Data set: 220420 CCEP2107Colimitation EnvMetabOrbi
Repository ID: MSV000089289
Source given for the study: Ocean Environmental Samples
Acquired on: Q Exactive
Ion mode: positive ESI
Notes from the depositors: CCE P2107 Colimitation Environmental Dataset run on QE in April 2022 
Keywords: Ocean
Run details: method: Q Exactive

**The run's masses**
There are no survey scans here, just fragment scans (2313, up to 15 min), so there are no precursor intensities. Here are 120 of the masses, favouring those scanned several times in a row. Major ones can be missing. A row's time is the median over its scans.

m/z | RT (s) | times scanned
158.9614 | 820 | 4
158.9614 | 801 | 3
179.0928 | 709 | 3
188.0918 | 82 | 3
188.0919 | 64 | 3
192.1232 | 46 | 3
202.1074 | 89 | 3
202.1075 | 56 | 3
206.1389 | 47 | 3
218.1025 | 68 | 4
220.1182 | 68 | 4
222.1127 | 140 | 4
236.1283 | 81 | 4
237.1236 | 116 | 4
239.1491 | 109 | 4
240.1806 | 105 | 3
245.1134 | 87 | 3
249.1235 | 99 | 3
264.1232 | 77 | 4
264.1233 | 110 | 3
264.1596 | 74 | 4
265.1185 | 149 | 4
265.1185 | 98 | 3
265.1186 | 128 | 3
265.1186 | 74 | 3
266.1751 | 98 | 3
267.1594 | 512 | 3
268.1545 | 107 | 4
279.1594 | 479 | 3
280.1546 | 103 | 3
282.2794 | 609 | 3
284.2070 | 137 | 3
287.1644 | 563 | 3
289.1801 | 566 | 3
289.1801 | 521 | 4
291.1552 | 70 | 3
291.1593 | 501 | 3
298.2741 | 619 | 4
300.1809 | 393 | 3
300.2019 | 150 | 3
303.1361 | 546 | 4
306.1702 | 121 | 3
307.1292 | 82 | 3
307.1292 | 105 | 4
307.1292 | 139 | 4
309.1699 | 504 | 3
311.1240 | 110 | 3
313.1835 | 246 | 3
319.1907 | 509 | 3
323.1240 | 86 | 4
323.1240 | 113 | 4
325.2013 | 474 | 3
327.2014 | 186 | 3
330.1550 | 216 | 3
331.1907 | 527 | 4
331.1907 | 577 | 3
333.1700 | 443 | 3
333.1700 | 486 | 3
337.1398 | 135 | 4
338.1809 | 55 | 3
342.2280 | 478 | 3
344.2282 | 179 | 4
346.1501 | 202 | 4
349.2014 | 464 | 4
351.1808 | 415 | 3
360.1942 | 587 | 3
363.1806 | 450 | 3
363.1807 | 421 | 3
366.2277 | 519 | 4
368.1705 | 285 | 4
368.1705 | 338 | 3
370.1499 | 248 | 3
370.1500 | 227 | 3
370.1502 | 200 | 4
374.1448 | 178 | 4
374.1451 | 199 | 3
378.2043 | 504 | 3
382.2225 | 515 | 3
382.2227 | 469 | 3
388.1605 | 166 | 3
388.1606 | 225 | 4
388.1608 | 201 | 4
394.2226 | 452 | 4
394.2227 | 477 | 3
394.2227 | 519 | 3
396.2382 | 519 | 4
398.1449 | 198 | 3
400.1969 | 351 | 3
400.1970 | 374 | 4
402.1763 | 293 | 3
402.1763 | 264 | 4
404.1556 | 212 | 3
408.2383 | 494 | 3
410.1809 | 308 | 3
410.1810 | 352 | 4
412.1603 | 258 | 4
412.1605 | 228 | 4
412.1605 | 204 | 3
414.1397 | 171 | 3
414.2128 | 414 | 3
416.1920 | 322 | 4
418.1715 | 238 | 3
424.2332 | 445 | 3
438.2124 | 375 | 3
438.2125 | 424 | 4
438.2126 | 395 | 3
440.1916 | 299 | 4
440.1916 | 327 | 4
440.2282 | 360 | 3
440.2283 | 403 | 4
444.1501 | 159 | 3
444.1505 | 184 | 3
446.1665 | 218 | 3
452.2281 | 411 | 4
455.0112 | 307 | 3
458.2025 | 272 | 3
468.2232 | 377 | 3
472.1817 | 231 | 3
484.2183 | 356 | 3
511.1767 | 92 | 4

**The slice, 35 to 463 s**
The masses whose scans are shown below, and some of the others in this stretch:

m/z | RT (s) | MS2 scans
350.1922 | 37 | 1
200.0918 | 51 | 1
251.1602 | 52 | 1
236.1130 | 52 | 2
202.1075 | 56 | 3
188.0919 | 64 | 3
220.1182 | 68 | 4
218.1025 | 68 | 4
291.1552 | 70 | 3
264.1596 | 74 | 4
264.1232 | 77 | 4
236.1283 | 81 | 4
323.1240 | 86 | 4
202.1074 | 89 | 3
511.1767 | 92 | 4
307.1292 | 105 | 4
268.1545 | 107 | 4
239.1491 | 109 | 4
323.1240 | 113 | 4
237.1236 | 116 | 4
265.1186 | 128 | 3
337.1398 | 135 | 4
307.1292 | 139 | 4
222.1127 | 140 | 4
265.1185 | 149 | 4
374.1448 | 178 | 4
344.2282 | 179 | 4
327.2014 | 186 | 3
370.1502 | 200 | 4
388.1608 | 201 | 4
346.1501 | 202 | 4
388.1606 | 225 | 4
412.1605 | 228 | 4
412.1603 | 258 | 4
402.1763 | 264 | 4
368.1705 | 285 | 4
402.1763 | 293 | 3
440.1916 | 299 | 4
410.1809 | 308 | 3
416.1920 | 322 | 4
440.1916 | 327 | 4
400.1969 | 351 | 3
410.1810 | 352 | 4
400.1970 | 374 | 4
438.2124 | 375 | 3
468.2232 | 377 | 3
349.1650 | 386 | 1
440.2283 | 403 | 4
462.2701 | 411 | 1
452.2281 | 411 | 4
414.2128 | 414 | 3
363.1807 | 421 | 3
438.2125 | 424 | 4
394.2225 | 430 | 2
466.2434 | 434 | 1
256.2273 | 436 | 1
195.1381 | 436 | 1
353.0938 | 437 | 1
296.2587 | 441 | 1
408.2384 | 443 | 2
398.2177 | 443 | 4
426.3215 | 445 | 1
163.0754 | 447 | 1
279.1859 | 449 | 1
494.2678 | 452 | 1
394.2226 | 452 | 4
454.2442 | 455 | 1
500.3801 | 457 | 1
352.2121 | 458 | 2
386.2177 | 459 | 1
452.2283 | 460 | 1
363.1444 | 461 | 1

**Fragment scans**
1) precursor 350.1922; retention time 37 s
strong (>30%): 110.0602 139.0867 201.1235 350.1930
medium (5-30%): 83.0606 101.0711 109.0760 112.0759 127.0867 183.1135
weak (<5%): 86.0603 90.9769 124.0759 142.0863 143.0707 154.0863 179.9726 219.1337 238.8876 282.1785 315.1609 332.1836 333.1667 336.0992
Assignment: Level 4: C14H27N3O7 | [M+H]+.
Fragment ions:
  83.0606 C4H7N2+
  101.0711 C4H9N2O+
  109.0760 C6H9N2+
  110.0602 C6H8NO+
  112.0759 C6H10NO+
  127.0867 C6H11N2O+
  139.0867 C7H11N2O+
  142.0863 C7H12NO2+
  154.0863 C8H12NO2+
  183.1135 C9H15N2O2+
  201.1235 C9H17N2O3+
  219.1337 C9H19N2O4+
  350.1930 precursor

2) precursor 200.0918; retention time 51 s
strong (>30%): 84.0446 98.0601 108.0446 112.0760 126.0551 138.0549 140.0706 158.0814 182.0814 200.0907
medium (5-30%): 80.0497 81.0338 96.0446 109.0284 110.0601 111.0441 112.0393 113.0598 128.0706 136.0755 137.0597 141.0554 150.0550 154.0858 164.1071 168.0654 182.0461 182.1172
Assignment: Composition C9H14NO4+; not identified further. Confidence 1.00.
Fragment ions:
  80.0497 C5H6N+
  81.0338 C5H5O+
  84.0446 C4H6NO+
  96.0446 C5H6NO+
  98.0601 C5H8NO+
  108.0446 C6H6NO+ (loss of C3H8O3)
  109.0284 C6H5O2+ (loss of C3H9NO2)
  110.0601 C6H8NO+ (loss of C3H6O3)
  111.0441 C6H7O2+ (loss of C3H7NO2)
  112.0393 C5H6NO2+ (loss of C4H8O2)
  112.0760 C6H10NO+ (loss of C3H4O3)
  113.0598 C6H9O2+ (loss of C3H5NO2)
  126.0551 C6H8NO2+ (loss of C3H6O2)
  128.0706 C6H10NO2+ (loss of C3H4O2)
  136.0755 C8H10NO+ (loss of CH2O2 + H2O)
  137.0597 C8H9O2+ (loss of CH5NO2)
  138.0549 C7H8NO2+ (loss of C2H6O2)
  140.0706 C7H10NO2+ (loss of C2H4O2)
  141.0554 C7H9O3+ (loss of C2H5NO)
  150.0550 C8H8NO2+
  154.0858 C8H12NO2+ (loss of CH2O2)
  158.0814 C7H12NO3+ (loss of C2H2O)
  168.0654 C8H10NO3+ (loss of CH4O)
  182.0814 C9H12NO3+ (loss of H2O)
  200.0907 precursor

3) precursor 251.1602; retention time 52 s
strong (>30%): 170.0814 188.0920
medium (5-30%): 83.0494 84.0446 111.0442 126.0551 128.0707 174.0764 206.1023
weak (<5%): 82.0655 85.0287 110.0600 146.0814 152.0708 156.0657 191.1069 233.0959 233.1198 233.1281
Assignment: C10H23N2O5+; most likely C10H19NO5 as [M+NH4]+. No structure assigned. Confidence 0.80.
Fragment ions:
  83.0494 C5H7O+
  84.0446 C4H6NO+
  85.0287 C4H5O2+
  110.0600 C6H8NO+
  111.0442 C6H7O2+
  126.0551 C6H8NO2+
  128.0707 C6H10NO2+
  156.0657 C7H10NO3+
  170.0814 C8H12NO3+
  174.0764 C7H12NO4+
  188.0920 C8H14NO4+
  206.1023 C8H16NO5+ (loss of C2H7N)

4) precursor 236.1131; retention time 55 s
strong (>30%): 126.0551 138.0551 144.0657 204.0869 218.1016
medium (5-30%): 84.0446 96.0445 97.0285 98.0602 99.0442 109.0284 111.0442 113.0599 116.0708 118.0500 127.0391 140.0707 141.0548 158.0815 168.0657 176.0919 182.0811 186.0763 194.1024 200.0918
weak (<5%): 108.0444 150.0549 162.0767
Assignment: [M+H]+ of C9H17NO6; probably Methyl 2-acetamido-2-deoxy-glucopyranoside, COC1OC(CO)C(O)C(O)C1NC(C)=O or a near isomer. Confidence 0.77.
Fragment ions:
  84.0446 C4H6NO+
  96.0445 C5H6NO+
  97.0285 C5H5O2+
  98.0602 C5H8NO+
  99.0442 C5H7O2+
  108.0444 C6H6NO+
  109.0284 C6H5O2+
  111.0442 C6H7O2+
  113.0599 C6H9O2+
  116.0708 C5H10NO2+
  118.0500 C4H8NO3+
  126.0551 C6H8NO2+
  127.0391 C6H7O3+
  138.0551 C7H8NO2+
  140.0707 C7H10NO2+
  141.0548 C7H9O3+
  144.0657 C6H10NO3+ (loss of C3H8O3)
  150.0549 C8H8NO2+
  158.0815 C7H12NO3+ (loss of C2H6O3)
  162.0767 C6H12NO4+ (loss of C3H6O2)
  168.0657 C8H10NO3+
  176.0919 C7H14NO4+ (loss of C2H4O2)
  182.0811 C9H12NO3+ (loss of 3 H2O)
  186.0763 C8H12NO4+
  194.1024 C7H16NO5+ (loss of C2H2O)
  200.0918 C9H14NO4+ (loss of 2 H2O)
  204.0869 C8H14NO5+ (loss of CH4O)
  218.1016 C9H16NO5+ (loss of H2O)

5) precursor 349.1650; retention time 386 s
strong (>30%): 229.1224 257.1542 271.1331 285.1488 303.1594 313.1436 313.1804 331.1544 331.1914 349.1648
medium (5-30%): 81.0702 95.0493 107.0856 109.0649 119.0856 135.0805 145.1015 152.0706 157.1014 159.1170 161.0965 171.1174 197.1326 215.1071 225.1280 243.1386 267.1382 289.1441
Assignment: Composition C19H25O6+; not identified further. Confidence 1.00.
Fragment ions:
  81.0702 C6H9+
  95.0493 C6H7O+
  107.0856 C8H11+
  109.0649 C7H9O+
  119.0856 C9H11+
  157.1014 C12H13+
  159.1170 C12H15+
  161.0965 C11H13O+
  171.1174 C13H15+
  197.1326 C15H17+
  215.1071 C14H15O2+
  225.1280 C16H17O+
  229.1224 C15H17O2+
  243.1386 C16H19O2+
  257.1542 C17H21O2+ (loss of C2H4O4)
  267.1382 C18H19O2+
  271.1331 C17H19O3+ (loss of C2H6O3)
  285.1488 C18H21O3+ (loss of CH2O2 + H2O)
  289.1441 C17H21O4+ (loss of C2H4O2)
  303.1594 C18H23O4+ (loss of CH2O2)
  313.1436 C19H21O4+ (loss of 2 H2O)
  331.1544 C19H23O5+ (loss of H2O)
  349.1648 precursor

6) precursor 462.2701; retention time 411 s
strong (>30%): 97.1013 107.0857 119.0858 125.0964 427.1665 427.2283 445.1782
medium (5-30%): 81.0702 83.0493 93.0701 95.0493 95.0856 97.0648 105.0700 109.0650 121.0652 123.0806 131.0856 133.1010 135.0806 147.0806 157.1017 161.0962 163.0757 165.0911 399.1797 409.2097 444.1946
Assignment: C22H40NO9+; most likely C22H36O9 as [M+NH4]+. No structure assigned. Confidence 0.92.
Fragment ions:
  81.0702 C6H9+
  83.0493 C5H7O+
  93.0701 C7H9+
  95.0493 C6H7O+
  95.0856 C7H11+
  97.0648 C6H9O+
  97.1013 C7H13+
  105.0700 C8H9+
  107.0857 C8H11+
  109.0650 C7H9O+
  119.0858 C9H11+
  121.0652 C8H9O+
  123.0806 C8H11O+
  125.0964 C8H13O+
  131.0856 C10H11+
  147.0806 C10H11O+
  157.1017 C12H13+
  161.0962 C11H13O+
  163.0757 C10H11O2+
  165.0911 C10H13O2+

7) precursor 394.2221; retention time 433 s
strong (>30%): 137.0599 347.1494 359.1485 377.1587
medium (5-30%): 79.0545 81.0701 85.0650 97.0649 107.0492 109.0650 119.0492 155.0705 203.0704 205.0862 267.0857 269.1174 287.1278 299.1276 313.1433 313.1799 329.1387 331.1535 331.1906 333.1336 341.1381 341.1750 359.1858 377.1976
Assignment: C21H32NO6+; most likely C21H28O6 as [M+NH4]+. No structure assigned. Much of the strong signal is not assigned to this ion.

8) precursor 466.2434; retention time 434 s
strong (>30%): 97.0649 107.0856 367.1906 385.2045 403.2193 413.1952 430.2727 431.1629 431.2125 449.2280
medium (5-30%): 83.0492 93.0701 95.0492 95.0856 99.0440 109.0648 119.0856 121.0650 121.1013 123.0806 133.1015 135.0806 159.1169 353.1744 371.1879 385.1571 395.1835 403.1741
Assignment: Composition C24H36NO8+; not identified further. Confidence 0.99.
Fragment ions:
  83.0492 C5H7O+
  93.0701 C7H9+
  95.0492 C6H7O+
  95.0856 C7H11+
  97.0649 C6H9O+
  99.0440 C5H7O2+
  107.0856 C8H11+
  109.0648 C7H9O+
  119.0856 C9H11+
  121.0650 C8H9O+
  123.0806 C8H11O+
  159.1169 C12H15+
  353.1744 C22H25O4+
  367.1906 C23H27O4+
  403.2193 C19H33NO8+•
  413.1952 C24H29O6+ (loss of 2 H2O + NH3)

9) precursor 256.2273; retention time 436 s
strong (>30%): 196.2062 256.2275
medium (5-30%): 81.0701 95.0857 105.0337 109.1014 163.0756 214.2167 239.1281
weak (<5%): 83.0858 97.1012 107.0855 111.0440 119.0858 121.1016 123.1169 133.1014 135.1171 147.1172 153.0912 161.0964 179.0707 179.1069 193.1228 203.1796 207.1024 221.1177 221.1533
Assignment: Ion formula probably C15H30NO2+. Confidence 0.79.
Fragment ions:
  81.0701 C6H9+
  83.0858 C6H11+
  95.0857 C7H11+
  97.1012 C7H13+
  109.1014 C8H13+
  119.0858 C9H11+
  123.1169 C9H15+
  196.2062 C13H26N+ (loss of C2H4O2)
  214.2167 C13H28NO+ (loss of C2H2O)
  256.2275 precursor

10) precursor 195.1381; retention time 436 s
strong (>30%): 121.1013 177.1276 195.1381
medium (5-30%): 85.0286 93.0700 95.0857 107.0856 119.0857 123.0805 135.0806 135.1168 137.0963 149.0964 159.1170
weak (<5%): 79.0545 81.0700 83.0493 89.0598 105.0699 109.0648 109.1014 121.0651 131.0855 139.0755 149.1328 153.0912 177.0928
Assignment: Composition C12H19O2+; not identified further. Confidence 1.00.
Fragment ions:
  85.0286 C4H5O2+
  93.0700 C7H9+
  95.0857 C7H11+
  105.0699 C8H9+ (loss of C4H10O2)
  107.0856 C8H11+ (loss of C4H8O2)
  119.0857 C9H11+ (loss of C3H8O2)
  123.0805 C8H11O+ (loss of C4H8O)
  135.1168 C10H15+ (loss of C2H4O2)
  137.0963 C9H13O+ (loss of C3H6O)
  149.0964 C10H13O+ (loss of C2H6O)
  149.1328 C11H17+ (loss of CH2O2)
  159.1170 C12H15+ (loss of 2 H2O)
  177.1276 C12H17O+ (loss of H2O)
  195.1381 precursor

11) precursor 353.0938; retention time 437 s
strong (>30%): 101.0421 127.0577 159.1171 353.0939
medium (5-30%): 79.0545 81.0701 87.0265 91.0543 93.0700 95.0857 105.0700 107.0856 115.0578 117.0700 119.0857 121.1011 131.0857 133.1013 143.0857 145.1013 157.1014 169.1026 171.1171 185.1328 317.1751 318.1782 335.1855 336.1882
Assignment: Fragments with one fitting formula: 171.1171 C13H15+, 157.1014 C12H13+, 143.0857 C11H11+, 131.0857 C10H11+, 119.0857 C9H11+, 117.0700 C9H9+, 107.0856 C8H11+, 105.0700 C8H9+, 95.0857 C7H11+, 93.0700 C7H9+, 91.0543 C7H7+, 81.0701 C6H9+, 79.0545 C6H7+.

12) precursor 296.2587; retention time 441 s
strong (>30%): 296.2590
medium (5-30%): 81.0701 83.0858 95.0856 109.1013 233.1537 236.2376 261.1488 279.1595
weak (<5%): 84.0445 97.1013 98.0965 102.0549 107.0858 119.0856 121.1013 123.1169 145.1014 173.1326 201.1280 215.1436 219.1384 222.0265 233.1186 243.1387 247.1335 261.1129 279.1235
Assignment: Ion formula probably C18H34NO2+. This scan alone may not settle the call. Confidence 0.83.
Fragment ions:
  81.0701 C6H9+
  83.0858 C6H11+
  84.0445 C4H6NO+
  95.0856 C7H11+
  97.1013 C7H13+
  98.0965 C6H12N+
  102.0549 C4H8NO2+
  107.0858 C8H11+
  109.1013 C8H13+
  119.0856 C9H11+
  123.1169 C9H15+
  236.2376 C16H30N+ (loss of C2H4O2)
  296.2590 precursor

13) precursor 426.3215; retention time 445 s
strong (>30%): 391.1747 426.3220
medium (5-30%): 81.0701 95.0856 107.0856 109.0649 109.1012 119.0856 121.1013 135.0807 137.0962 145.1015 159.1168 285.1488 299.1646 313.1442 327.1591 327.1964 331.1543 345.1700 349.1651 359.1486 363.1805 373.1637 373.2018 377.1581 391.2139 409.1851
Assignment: Ion formula probably C24H44NO5+.

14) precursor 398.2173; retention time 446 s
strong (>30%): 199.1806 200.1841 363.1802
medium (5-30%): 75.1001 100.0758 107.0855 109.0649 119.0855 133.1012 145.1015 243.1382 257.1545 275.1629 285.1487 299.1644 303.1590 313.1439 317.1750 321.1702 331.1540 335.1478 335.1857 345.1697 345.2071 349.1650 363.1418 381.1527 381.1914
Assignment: C20H32NO7+; most likely C20H28O7 as [M+NH4]+. No structure assigned. Confidence 0.96.
Fragment ions:
  107.0855 C8H11+
  109.0649 C7H9O+
  119.0855 C9H11+
  257.1545 C17H21O2+
  285.1487 C18H21O3+
  299.1644 C19H23O3+
  303.1590 C18H23O4+
  313.1439 C19H21O4+
  317.1750 C19H25O4+
  321.1702 C18H25O5+ (loss of C2H7NO2)
  331.1540 C19H23O5+
  335.1857 C19H27O5+ (loss of CH5NO2)
  345.1697 C20H25O5+ (loss of 2 H2O + NH3)
  349.1650 C19H25O6+
  363.1802 C20H27O6+ (loss of H2O + NH3)
  381.1914 C20H29O7+ (loss of NH3)

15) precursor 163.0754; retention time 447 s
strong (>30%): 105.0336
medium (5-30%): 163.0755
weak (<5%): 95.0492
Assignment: Composition C10H11O2+; not identified further. Confidence 1.00.
Fragment ions:
  105.0336 C7H5O+ (loss of C3H6O)
  163.0755 precursor

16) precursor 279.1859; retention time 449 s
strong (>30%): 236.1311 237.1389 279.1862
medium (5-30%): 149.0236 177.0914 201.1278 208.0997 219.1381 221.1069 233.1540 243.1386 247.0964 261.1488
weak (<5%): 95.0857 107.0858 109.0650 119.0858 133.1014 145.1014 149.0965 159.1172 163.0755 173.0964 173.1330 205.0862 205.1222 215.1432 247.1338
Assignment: C19H23N2+; most likely C19H22N2 as [M+H]+. No structure assigned. Confidence 0.84.
Fragment ions:
  107.0858 C8H11+
  119.0858 C9H11+
  159.1172 C12H15+
  173.1330 C13H17+
  221.1069 C15H13N2+ (loss of C4H10)
  236.1311 C16H16N2+•
  237.1389 C16H17N2+ (loss of C3H6)
  279.1862 precursor
Candidates for C19H22N2 [M+H]+, with the chance of each:
  CCN(c1ccc(-c2cc3ccccc3[nH]2)cc1)C(C)C (in silico), p=10%
  not listed, p=90%

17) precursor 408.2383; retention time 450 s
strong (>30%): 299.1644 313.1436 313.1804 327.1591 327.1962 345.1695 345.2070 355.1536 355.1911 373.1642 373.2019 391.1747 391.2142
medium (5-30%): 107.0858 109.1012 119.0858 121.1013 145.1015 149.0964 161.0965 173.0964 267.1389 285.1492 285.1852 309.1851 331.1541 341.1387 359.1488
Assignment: C22H34NO6+; most likely C22H30O6 as [M+NH4]+. No structure assigned. Confidence 0.94.
Fragment ions:
  107.0858 C8H11+
  109.1012 C8H13+
  119.0858 C9H11+
  149.0964 C10H13O+
  161.0965 C11H13O+
  173.0964 C12H13O+
  285.1852 C19H25O2+
  299.1644 C19H23O3+
  309.1851 C21H25O2+
  313.1436 C19H21O4+
  313.1804 C20H25O3+
  327.1591 C20H23O4+
  327.1962 C21H27O3+
  331.1541 C19H23O5+
  345.1695 C20H25O5+
  345.2070 C21H29O4+ (loss of CH5NO2)
  355.1911 C22H27O4+ (loss of 2 H2O + NH3)
  373.2019 C22H29O5+ (loss of H2O + NH3)

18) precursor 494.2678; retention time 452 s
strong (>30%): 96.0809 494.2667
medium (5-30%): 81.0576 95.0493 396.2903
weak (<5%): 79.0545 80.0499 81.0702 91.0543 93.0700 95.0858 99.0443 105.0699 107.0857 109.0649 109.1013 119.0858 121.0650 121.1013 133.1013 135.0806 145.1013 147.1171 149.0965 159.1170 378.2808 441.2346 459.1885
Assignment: Neutral losses: H3PO4 to 396.2903. Formula candidates: C26H41NO6P+ 0.69. If right, neutral C26H40NO6P, [M+H]+. If C26H41NO6P+: fragment formulas: 396.2903 C26H38NO2+, 119.0858 C9H11+, 107.0857 C8H11+, 96.0809 C6H10N+, 95.0493 C6H7O+.

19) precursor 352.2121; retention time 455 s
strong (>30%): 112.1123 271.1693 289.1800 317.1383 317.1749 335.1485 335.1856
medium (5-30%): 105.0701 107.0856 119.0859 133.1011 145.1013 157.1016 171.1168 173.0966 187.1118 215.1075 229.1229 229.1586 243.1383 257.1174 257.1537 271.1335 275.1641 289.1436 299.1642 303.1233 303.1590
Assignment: Ion formula probably C19H30NO5+. This ion alone may not settle the call. Confidence 0.88.
Fragment ions:
  105.0701 C8H9+
  107.0856 C8H11+
  119.0859 C9H11+
  157.1016 C12H13+
  171.1168 C13H15+
  173.0966 C12H13O+
  187.1118 C13H15O+
  229.1586 C16H21O+
  243.1383 C16H19O2+
  257.1174 C16H17O3+
  257.1537 C17H21O2+
  271.1335 C17H19O3+
  271.1693 C18H23O2+
  275.1641 C17H23O3+ (loss of C2H7NO2)
  289.1436 C17H21O4+
  289.1800 C18H25O3+ (loss of CH5NO2)
  299.1642 C19H23O3+ (loss of 2 H2O + NH3)
  303.1590 C18H23O4+
  317.1749 C19H25O4+ (loss of H2O + NH3)
  335.1856 C19H27O5+ (loss of NH3)

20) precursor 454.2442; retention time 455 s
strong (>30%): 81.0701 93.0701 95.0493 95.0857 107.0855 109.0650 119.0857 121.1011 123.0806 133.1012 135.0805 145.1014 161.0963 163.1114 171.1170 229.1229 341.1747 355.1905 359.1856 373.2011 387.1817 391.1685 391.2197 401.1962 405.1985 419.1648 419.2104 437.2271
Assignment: Composition C23H36NO8+; not identified further. Confidence 0.99.
Fragment ions:
  81.0701 C6H9+
  93.0701 C7H9+
  95.0493 C6H7O+
  95.0857 C7H11+
  107.0855 C8H11+
  109.0650 C7H9O+
  119.0857 C9H11+
  123.0806 C8H11O+
  161.0963 C11H13O+
  163.1114 C11H15O+
  171.1170 C13H15+
  229.1229 C15H17O2+
  341.1747 C21H25O4+
  355.1905 C22H27O4+
  359.1856 C21H27O5+
  373.2011 C22H29O5+
  387.1817 C22H27O6+
  401.1962 C23H29O6+ (loss of 2 H2O + NH3)

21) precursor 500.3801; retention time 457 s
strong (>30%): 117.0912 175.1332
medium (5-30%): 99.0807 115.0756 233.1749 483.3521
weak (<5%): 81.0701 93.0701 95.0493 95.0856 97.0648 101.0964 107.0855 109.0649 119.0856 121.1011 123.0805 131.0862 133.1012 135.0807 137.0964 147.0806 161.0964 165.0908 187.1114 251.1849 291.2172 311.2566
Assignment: Likely PPG (8), CC(O)COC(C)COC(C)COC(C)COC(C)COC(C)COC(C)COC(C)CO (C24H50O9, [M+NH4]+). Confidence 0.74.
Fragment ions:
  95.0493 C6H7O+
  97.0648 C6H9O+
  99.0807 C6H11O+
  107.0855 C8H11+
  109.0649 C7H9O+
  115.0756 C6H11O2+
  117.0912 C6H13O2+
  161.0964 C11H13O+
  175.1332 C9H19O3+
  233.1749 C12H25O4+
  483.3521 C24H51O9+ (loss of NH3)
Candidates for C24H50O9 [M+NH4]+, with the chance of each:
  PPG (8), CC(O)COC(C)COC(C)COC(C)COC(C)COC(C)COC(C)COC(C)CO, p=74%
  OCCCOCCCOCCCOCCCOCCCOCCCOCCCOCCCO, p=5%
  CC(O)COC(C)COC(C)COC(C)COCC(C)OCC(C)OCC(C)OCC(C)O, p=4%
  not listed, p=17%

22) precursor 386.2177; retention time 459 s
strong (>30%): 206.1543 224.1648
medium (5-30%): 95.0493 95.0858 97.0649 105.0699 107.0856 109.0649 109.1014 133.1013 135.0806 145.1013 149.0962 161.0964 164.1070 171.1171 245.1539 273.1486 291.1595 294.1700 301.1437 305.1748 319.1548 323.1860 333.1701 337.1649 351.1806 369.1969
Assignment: C19H32NO7+; most likely C19H31NO7 as [M+H]+. No structure assigned. Confidence 0.90.
Fragment ions:
  95.0493 C6H7O+
  95.0858 C7H11+
  97.0649 C6H9O+
  105.0699 C8H9+
  107.0856 C8H11+
  109.0649 C7H9O+
  109.1014 C8H13+
  149.0962 C10H13O+
  161.0964 C11H13O+
  164.1070 C10H14NO+
  171.1171 C13H15+
  206.1543 C13H20NO+
  224.1648 C13H22NO2+
  245.1539 C16H21O2+
  273.1486 C17H21O3+
  291.1595 C17H23O4+
  294.1700 C16H24NO4+ (loss of C3H8O3)
  301.1437 C18H21O4+
  305.1748 C18H25O4+
  319.1548 C18H23O5+
  323.1860 C18H27O5+ (loss of CH5NO2)
  333.1701 C19H25O5+ (loss of 2 H2O + NH3)
  337.1649 C18H25O6+
  351.1806 C19H27O6+ (loss of H2O + NH3)

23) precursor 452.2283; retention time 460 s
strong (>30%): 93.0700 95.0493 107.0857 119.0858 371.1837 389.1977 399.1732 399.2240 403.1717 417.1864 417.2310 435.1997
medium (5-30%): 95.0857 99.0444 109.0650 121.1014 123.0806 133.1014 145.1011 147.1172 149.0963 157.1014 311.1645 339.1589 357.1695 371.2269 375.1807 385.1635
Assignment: C23H34NO8+; most likely C23H30O8 as [M+NH4]+. No structure assigned. Confidence 0.98.
Fragment ions:
  93.0700 C7H9+
  95.0493 C6H7O+
  95.0857 C7H11+
  99.0444 C5H7O2+
  107.0857 C8H11+
  109.0650 C7H9O+
  119.0858 C9H11+
  123.0806 C8H11O+
  147.1172 C11H15+
  149.0963 C10H13O+
  157.1014 C12H13+
  311.1645 C20H23O3+
  339.1589 C21H23O4+
  357.1695 C21H25O5+
  375.1807 C21H27O6+ (loss of C2H7NO2)
  389.1977 C22H29O6+ (loss of CH5NO2)

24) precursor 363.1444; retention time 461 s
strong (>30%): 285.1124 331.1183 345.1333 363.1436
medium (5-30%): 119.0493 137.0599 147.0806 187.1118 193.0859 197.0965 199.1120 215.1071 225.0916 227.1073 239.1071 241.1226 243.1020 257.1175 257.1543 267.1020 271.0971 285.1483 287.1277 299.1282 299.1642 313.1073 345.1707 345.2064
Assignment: Composition C19H23O7+; not identified further. Confidence 1.00.
Fragment ions:
  119.0493 C8H7O+
  137.0599 C8H9O2+
  147.0806 C10H11O+
  187.1118 C13H15O+
  193.0859 C11H13O3+
  197.0965 C14H13O+
  199.1120 C14H15O+
  215.1071 C14H15O2+
  225.0916 C15H13O2+
  227.1073 C15H15O2+
  239.1071 C16H15O2+
  241.1226 C16H17O2+
  243.1020 C15H15O3+
  257.1175 C16H17O3+
  257.1543 C17H21O2+
  267.1020 C17H15O3+
  271.0971 C16H15O4+ (loss of C3H8O3)
  285.1124 C17H17O4+ (loss of C2H6O3)
  285.1483 C18H21O3+ (loss of CH2O4)
  287.1277 C17H19O4+ (loss of C2H4O3)
  299.1282 C18H19O4+ (loss of CH2O2 + H2O)
  313.1073 C18H17O5+
  331.1183 C18H19O6+ (loss of CH4O)
  345.1333 C19H21O6+ (loss of H2O)
  363.1436 precursor

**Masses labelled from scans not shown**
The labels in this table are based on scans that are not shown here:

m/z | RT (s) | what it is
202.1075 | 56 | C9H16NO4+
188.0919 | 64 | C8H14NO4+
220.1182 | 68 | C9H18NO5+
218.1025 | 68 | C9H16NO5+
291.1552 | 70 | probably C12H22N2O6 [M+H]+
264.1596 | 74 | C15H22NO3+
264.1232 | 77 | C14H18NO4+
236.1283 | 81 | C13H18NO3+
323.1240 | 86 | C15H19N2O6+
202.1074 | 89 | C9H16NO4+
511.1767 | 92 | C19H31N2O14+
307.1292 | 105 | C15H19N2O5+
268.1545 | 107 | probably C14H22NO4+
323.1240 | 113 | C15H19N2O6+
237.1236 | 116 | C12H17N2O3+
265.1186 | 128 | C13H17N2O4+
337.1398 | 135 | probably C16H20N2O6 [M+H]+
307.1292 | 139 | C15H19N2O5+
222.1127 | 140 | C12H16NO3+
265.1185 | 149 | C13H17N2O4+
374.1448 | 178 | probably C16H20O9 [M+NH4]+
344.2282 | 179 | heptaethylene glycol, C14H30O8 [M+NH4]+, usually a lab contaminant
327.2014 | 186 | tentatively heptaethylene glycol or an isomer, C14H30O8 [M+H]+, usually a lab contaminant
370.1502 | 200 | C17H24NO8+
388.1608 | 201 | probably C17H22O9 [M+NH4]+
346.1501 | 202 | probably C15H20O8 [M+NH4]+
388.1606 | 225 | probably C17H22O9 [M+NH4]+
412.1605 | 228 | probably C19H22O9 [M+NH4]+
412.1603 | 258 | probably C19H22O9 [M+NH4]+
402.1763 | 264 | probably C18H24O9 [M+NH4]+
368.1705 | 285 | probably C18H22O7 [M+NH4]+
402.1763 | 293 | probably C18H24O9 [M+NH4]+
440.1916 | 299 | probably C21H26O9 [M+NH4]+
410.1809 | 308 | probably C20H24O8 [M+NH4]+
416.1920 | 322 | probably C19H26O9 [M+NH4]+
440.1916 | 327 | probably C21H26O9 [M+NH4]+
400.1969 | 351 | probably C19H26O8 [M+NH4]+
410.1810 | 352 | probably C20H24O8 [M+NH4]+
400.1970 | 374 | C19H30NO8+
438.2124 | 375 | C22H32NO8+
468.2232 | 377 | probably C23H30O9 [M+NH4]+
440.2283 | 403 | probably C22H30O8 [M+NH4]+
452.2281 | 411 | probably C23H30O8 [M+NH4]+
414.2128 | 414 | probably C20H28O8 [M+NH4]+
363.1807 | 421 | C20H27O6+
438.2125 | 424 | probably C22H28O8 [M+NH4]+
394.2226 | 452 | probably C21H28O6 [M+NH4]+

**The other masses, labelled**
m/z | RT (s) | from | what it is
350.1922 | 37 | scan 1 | probably C14H27N3O7 [M+H]+
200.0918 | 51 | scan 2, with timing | probably [M+H-2H2O]+ of the molecule that gives 236.1130 (likely Methyl 2-acetamido-2-deoxy-glucopyranoside or an isomer)
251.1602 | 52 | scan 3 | probably C10H19NO5 [M+NH4]+
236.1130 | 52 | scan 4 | likely Methyl 2-acetamido-2-deoxy-glucopyranoside or an isomer, C9H17NO6 [M+H]+
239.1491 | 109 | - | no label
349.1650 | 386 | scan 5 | C19H25O6+
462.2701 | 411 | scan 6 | probably C22H36O9 [M+NH4]+
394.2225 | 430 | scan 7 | probably C21H28O6 [M+NH4]+ (the spectrum may be mixed)
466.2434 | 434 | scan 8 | C24H36NO8+
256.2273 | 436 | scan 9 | tentatively C15H30NO2+
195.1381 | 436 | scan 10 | C12H19O2+
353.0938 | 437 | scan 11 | no label
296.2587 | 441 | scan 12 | tentatively C18H34NO2+
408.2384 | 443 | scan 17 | probably C22H30O6 [M+NH4]+
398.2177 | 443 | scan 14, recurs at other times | probably C20H28O7 [M+NH4]+ (perhaps background, or a peak's tail)
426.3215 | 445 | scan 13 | tentatively C24H44NO5+
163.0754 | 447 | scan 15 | C10H11O2+
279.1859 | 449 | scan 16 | probably C19H22N2 [M+H]+
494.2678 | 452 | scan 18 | no label
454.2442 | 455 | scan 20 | C23H36NO8+
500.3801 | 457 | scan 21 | likely PPG (8), C24H50O9 [M+NH4]+, usually a lab contaminant
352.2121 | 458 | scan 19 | tentatively C19H30NO5+
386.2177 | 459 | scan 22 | probably C19H31NO7 [M+H]+
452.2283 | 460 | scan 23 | probably C23H30O8 [M+NH4]+
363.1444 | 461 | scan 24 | C19H23O7+

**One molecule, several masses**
- At 52 s, 2 masses probably come from one molecule, likely Methyl 2-acetamido-2-deoxy-glucopyranoside or an isomer (C9H17NO6): 236.1130 [M+H]+ and 200.0918 [M+H-2H2O]+.